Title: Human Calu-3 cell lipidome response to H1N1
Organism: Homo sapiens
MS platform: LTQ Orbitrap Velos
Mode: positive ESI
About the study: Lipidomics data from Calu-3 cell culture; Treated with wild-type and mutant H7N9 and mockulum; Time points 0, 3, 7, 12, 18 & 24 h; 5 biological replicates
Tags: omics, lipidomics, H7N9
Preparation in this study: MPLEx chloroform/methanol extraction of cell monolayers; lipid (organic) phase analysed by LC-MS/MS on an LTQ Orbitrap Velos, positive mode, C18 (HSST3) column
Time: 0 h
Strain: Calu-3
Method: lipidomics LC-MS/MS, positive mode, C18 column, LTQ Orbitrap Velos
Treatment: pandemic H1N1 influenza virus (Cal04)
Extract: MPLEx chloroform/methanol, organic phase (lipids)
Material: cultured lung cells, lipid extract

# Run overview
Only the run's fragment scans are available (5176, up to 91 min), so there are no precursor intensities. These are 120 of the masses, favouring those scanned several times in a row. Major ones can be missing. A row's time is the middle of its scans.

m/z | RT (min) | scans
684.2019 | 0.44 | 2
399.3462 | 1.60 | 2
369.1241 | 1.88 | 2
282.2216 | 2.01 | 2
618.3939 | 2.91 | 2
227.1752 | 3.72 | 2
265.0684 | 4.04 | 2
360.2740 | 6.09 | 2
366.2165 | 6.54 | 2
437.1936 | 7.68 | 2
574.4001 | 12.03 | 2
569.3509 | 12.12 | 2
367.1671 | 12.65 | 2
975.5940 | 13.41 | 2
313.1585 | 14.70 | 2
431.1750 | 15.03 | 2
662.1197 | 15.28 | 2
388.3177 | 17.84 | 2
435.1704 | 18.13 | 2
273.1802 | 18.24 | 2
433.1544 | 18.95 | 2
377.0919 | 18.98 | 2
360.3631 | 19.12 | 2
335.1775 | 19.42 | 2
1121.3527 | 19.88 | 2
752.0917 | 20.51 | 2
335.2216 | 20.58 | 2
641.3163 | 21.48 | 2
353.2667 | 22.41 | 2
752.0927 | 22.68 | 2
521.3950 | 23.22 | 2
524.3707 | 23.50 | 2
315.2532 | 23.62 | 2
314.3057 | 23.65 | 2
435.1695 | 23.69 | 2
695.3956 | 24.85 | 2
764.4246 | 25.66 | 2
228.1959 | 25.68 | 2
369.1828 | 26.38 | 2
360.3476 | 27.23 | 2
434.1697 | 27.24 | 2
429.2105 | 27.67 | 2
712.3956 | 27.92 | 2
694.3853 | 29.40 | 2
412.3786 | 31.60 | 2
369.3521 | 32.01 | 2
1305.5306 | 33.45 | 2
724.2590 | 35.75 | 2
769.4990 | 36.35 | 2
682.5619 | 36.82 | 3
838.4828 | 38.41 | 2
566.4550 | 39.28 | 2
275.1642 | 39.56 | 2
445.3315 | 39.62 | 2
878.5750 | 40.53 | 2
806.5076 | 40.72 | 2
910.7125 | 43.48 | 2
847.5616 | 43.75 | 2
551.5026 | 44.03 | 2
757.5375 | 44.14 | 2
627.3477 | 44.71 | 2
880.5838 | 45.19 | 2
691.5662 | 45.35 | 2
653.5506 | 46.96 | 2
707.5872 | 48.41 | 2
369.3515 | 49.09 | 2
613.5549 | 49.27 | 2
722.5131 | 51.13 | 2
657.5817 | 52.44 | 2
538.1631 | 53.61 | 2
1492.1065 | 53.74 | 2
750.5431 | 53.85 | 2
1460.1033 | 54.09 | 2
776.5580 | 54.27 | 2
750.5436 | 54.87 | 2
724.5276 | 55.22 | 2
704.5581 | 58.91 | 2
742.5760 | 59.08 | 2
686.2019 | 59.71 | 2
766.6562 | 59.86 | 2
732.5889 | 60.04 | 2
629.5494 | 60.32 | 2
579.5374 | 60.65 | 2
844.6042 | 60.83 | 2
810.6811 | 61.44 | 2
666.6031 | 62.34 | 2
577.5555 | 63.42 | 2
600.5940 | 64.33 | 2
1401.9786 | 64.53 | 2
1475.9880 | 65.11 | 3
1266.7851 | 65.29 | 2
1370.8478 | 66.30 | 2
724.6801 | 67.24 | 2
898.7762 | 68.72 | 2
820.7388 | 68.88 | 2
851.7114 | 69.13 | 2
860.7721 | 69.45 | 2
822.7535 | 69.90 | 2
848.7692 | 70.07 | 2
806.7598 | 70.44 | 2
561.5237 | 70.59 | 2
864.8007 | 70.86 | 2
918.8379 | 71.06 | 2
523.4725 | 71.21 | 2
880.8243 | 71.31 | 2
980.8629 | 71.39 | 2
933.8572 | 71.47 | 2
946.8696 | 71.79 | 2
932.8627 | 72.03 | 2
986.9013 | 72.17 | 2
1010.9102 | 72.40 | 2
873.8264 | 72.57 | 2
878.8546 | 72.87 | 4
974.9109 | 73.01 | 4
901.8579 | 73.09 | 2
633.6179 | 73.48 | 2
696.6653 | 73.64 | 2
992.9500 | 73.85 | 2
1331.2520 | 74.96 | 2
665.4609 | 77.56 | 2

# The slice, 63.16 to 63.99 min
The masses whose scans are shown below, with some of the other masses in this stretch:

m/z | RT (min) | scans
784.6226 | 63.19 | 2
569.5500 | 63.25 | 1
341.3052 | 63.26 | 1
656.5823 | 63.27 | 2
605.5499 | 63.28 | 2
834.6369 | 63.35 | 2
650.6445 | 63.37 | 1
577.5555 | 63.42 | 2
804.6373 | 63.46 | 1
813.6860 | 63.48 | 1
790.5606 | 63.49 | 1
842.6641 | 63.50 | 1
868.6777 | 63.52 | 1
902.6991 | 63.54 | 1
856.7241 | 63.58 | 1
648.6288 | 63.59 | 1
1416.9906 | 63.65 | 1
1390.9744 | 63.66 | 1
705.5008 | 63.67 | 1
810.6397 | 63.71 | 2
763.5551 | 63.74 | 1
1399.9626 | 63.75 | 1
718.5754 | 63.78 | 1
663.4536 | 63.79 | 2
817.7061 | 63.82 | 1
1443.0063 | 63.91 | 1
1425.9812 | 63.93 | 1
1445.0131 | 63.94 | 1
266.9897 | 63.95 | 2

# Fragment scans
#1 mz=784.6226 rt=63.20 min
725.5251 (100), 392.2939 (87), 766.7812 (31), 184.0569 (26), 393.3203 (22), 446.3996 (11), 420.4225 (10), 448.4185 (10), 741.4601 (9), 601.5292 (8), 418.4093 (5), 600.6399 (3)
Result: Tentative composition C45H87NO7P+.

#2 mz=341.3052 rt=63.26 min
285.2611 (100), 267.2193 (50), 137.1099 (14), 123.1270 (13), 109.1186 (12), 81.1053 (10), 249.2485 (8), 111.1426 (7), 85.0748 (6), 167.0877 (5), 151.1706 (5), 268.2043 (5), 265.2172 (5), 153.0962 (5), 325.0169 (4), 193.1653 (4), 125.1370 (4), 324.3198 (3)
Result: Tentative composition C21H41O3+. A better scan would help confirm this.

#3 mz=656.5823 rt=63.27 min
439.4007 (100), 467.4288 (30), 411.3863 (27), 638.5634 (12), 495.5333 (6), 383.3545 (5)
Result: Ion formula C39H78NO6+; adduct and structure open. Likely class: Glycerolipids. A better scan would help confirm this.

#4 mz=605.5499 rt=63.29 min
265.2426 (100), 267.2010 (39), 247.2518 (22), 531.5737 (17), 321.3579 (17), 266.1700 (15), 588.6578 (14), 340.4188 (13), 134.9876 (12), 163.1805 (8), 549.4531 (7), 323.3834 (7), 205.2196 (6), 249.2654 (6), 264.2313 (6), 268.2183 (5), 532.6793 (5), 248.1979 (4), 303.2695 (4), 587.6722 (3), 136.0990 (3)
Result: Ion formula C39H73O4+; adduct and structure open. A better scan would help confirm this.

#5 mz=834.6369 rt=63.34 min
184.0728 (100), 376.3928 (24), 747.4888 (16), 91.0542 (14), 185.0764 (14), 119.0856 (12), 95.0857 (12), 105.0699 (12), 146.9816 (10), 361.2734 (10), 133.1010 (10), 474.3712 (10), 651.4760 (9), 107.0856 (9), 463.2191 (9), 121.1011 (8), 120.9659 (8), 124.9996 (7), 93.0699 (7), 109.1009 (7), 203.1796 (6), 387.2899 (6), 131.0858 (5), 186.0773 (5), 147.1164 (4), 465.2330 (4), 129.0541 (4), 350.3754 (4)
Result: Tentative composition C49H89NO7P+. A better scan would help confirm this.
Peaks:
  91.0542 C7H7+
  93.0699 C7H9+
  95.0857 C7H11+
  105.0699 C8H9+
  107.0856 C8H11+
  109.1009 C8H13+
  119.0856 C9H11+
  121.1011 C9H13+
  124.9996 C2H6O4P+
  131.0858 C10H11+
  133.1010 C10H13+
  147.1164 C11H15+
  184.0728 C5H15NO4P+
  203.1796 C15H23+
  361.2734 C23H37O3+
  376.3928 C26H50N+
  387.2899 C25H39O3+
  474.3712 C26H53NO4P+
  651.4760 C38H68O6P+

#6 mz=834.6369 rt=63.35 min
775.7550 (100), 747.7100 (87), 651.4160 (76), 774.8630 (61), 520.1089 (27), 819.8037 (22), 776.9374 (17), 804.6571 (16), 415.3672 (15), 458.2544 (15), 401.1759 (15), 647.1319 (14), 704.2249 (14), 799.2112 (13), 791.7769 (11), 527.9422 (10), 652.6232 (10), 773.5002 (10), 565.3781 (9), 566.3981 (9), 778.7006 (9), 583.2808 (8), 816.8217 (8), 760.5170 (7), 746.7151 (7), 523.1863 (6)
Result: Tentative composition C49H89NO7P+.

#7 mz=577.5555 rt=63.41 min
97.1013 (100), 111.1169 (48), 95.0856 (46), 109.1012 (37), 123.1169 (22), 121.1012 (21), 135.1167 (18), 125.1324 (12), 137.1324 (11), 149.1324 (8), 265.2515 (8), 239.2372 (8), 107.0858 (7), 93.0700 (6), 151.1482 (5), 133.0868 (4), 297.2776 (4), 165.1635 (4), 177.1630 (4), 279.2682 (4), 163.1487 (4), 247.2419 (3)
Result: Tentative composition C38H73O3+. Another ion of the same compound would help confirm this.
Peaks:
  93.0700 C7H9+
  95.0856 C7H11+
  97.1013 C7H13+
  107.0858 C8H11+
  109.1012 C8H13+
  111.1169 C8H15+
  121.1012 C9H13+
  123.1169 C9H15+
  125.1324 C9H17+
  135.1167 C10H15+
  137.1324 C10H17+
  149.1324 C11H17+
  151.1482 C11H19+
  239.2372 C16H31O+
  265.2515 C18H33O+

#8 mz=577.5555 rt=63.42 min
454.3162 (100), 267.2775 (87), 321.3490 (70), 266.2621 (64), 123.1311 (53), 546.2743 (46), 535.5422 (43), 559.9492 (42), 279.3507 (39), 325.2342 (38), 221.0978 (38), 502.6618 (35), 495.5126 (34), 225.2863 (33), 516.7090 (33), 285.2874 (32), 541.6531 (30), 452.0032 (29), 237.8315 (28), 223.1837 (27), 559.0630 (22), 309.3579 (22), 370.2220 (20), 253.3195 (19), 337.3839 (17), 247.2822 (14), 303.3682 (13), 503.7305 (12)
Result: Tentative composition C38H73O3+. Another ion of the same compound would help confirm this.

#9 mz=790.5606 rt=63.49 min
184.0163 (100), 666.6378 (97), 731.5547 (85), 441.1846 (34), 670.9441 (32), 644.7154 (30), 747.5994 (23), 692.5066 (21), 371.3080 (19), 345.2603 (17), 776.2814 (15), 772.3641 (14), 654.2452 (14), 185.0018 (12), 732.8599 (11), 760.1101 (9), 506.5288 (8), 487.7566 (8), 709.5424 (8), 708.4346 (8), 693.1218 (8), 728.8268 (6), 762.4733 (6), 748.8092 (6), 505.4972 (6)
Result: Tentative composition C42H81NO10P+.

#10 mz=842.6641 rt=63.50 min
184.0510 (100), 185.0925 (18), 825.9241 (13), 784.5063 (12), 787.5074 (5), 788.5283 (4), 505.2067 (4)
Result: Tentative composition C48H93NO8P+. A better scan would help confirm this.
Peaks:
  184.0510 C12H8O2+•

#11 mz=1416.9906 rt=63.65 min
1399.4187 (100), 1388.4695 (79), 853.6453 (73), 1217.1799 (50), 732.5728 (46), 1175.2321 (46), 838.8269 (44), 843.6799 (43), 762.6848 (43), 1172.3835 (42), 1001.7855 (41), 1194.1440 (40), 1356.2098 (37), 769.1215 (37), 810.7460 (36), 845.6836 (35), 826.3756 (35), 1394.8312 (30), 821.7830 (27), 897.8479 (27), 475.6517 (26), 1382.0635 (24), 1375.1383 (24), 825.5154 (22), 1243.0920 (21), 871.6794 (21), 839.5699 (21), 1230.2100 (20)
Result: Tentative composition C77H144NO17P2+. A better scan would help confirm this. Much of the strong signal is not assigned to this ion.

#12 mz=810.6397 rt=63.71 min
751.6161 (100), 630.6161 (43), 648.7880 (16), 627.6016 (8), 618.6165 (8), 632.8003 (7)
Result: Tentative composition C47H89NO7P+. A better scan would help confirm this. Much of the strong signal is not assigned to this ion.

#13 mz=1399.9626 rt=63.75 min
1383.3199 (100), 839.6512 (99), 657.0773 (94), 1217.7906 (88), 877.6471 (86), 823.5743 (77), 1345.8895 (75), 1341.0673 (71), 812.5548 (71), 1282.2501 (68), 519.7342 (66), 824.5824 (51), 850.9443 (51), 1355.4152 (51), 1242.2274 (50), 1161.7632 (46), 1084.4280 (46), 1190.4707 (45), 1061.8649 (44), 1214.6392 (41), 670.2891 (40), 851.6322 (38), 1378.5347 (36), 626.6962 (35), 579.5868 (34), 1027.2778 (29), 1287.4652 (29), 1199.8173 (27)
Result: Tentative composition C77H141O17P2+. Another ion of the same compound would help confirm this. Much of the strong signal is not assigned to this ion.

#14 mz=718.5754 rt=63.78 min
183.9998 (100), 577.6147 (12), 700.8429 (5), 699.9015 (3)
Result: Likely the lipid PC O-32:1 (C40H80NO7P, [M+H]+).
Peaks:
  183.9998 C3H7NO6P+

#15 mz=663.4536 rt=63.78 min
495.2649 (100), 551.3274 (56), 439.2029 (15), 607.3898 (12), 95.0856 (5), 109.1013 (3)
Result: Likely Tris(2,4-di-tert-butylphenyl)phosphate, CC(C)(C)c1ccc(OP(=O)(Oc2ccc(C(C)(C)C)cc2C(C)(C)C)Oc2ccc(C(C)(C)C)cc2C(C)(C)C)c(C(C)(C)C)c1 (C42H63O4P, [M+H]+). Likely class: Organic phosphoric acids and derivatives.
Possible structures for C42H63O4P [M+H]+ (probability):
  Tris(2,4-di-tert-butylphenyl)phosphate, CC(C)(C)c1ccc(OP(=O)(Oc2ccc(C(C)(C)C)cc2C(C)(C)C)Oc2ccc(C(C)(C)C)cc2C(C)(C)C)c(C(C)(C)C)c1 80%
  tris(3,5-ditert-butylphenyl) phosphate, CC(C)(C)c1cc(OP(=O)(Oc2cc(C(C)(C)C)cc(C(C)(C)C)c2)Oc2cc(C(C)(C)C)cc(C(C)(C)C)c2)cc(C(C)(C)C)c1 4%
  other 16%
Peaks:
  95.0856 C7H11+
  439.2029 C26H32O4P+
  495.2649 C30H40O4P+
  551.3274 C34H48O4P+
  607.3898 C38H56O4P+ loss of C4H8

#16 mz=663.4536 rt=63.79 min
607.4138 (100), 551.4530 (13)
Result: Ion formula C42H64O4P+; adduct and structure open. A better scan would help confirm this. Much of the strong signal is not assigned to this ion.

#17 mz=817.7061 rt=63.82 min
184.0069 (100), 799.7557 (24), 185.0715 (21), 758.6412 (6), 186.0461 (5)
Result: Tentative composition C47H96N2O6P+. The selected precursor is its M+2 isotope peak.

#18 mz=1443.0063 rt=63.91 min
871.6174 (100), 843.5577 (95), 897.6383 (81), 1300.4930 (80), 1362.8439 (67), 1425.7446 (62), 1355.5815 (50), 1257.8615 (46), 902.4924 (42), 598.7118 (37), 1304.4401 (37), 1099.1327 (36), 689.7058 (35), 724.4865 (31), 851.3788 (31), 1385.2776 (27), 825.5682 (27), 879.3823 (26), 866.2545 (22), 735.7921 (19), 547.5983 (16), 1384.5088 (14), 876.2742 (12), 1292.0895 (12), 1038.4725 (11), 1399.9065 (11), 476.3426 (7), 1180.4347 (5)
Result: Tentative composition C79H146NO17P2+. Much of the strong signal is not assigned to this ion.

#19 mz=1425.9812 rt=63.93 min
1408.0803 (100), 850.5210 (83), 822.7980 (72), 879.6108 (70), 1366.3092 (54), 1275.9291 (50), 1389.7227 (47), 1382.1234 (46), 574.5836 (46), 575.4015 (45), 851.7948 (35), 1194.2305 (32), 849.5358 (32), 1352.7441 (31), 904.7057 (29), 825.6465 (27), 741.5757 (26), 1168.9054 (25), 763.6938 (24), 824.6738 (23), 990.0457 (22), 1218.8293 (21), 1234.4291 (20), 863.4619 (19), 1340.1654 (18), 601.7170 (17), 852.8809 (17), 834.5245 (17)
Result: Tentative composition C79H143O17P2+. Another ion of the same compound would help confirm this. Much of the strong signal is not assigned to this ion.

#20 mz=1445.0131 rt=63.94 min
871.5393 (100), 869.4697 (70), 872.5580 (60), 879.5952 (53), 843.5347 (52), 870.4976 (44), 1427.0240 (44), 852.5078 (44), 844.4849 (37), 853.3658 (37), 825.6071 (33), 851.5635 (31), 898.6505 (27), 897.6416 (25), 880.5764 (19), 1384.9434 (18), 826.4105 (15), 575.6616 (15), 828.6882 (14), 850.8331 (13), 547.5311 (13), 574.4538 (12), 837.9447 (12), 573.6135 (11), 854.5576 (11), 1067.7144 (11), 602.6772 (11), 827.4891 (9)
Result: Tentative composition C79H146NO17P2+. The selected precursor is its M+2 isotope peak.

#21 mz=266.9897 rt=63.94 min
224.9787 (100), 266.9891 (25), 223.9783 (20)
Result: Likely inorganic or metal-containing ion.

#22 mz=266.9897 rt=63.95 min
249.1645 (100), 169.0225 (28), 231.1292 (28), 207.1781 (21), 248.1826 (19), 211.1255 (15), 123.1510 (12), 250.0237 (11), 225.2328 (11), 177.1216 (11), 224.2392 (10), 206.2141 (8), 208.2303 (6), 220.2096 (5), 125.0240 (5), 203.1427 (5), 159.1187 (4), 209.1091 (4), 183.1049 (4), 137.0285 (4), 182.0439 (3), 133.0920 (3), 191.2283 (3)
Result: Likely inorganic or metal-containing ion. A better scan would help confirm this.

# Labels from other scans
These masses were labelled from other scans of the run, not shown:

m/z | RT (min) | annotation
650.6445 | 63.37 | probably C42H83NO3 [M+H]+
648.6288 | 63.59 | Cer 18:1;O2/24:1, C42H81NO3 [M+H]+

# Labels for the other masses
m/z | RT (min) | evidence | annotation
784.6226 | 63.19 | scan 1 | tentatively C45H87NO7P+
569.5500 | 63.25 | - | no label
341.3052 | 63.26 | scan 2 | tentatively C21H41O3+
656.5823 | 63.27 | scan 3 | probably C39H78NO6+
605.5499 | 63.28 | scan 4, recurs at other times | probably C39H73O4+ (perhaps background, or a peak's tail)
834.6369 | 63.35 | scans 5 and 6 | tentatively C49H89NO7P+
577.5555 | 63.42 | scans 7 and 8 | tentatively C38H73O3+
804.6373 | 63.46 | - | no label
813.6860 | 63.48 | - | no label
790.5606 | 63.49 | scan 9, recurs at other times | tentatively C42H81NO10P+ (perhaps background, or a peak's tail)
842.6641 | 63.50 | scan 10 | tentatively C48H93NO8P+
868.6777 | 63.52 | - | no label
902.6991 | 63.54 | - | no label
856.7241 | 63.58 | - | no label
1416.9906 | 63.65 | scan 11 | tentatively C77H144NO17P2+ (the spectrum may be mixed)
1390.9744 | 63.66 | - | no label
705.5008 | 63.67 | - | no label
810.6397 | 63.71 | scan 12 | tentatively C47H89NO7P+ (the spectrum may be mixed)
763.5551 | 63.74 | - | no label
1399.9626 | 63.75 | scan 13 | tentatively C77H141O17P2+ (the spectrum may be mixed)
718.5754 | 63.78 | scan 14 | likely PC O-32:1, C40H80NO7P [M+H]+
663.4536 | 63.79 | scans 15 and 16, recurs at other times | likely Tris(2,4-di-tert-butylphenyl)phosphate, C42H63O4P [M+H]+, usually a lab contaminant (perhaps background, or a peak's tail)
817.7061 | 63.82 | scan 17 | perhaps an isotope peak of C47H96N2O6P+
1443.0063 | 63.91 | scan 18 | tentatively C79H146NO17P2+ (the spectrum may be mixed)
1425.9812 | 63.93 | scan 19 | tentatively C79H143O17P2+ (the spectrum may be mixed)
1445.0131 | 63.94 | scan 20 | perhaps an isotope peak of C79H146NO17P2+
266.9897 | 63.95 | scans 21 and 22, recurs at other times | probably an inorganic or metal-containing ion (perhaps background, or a peak's tail)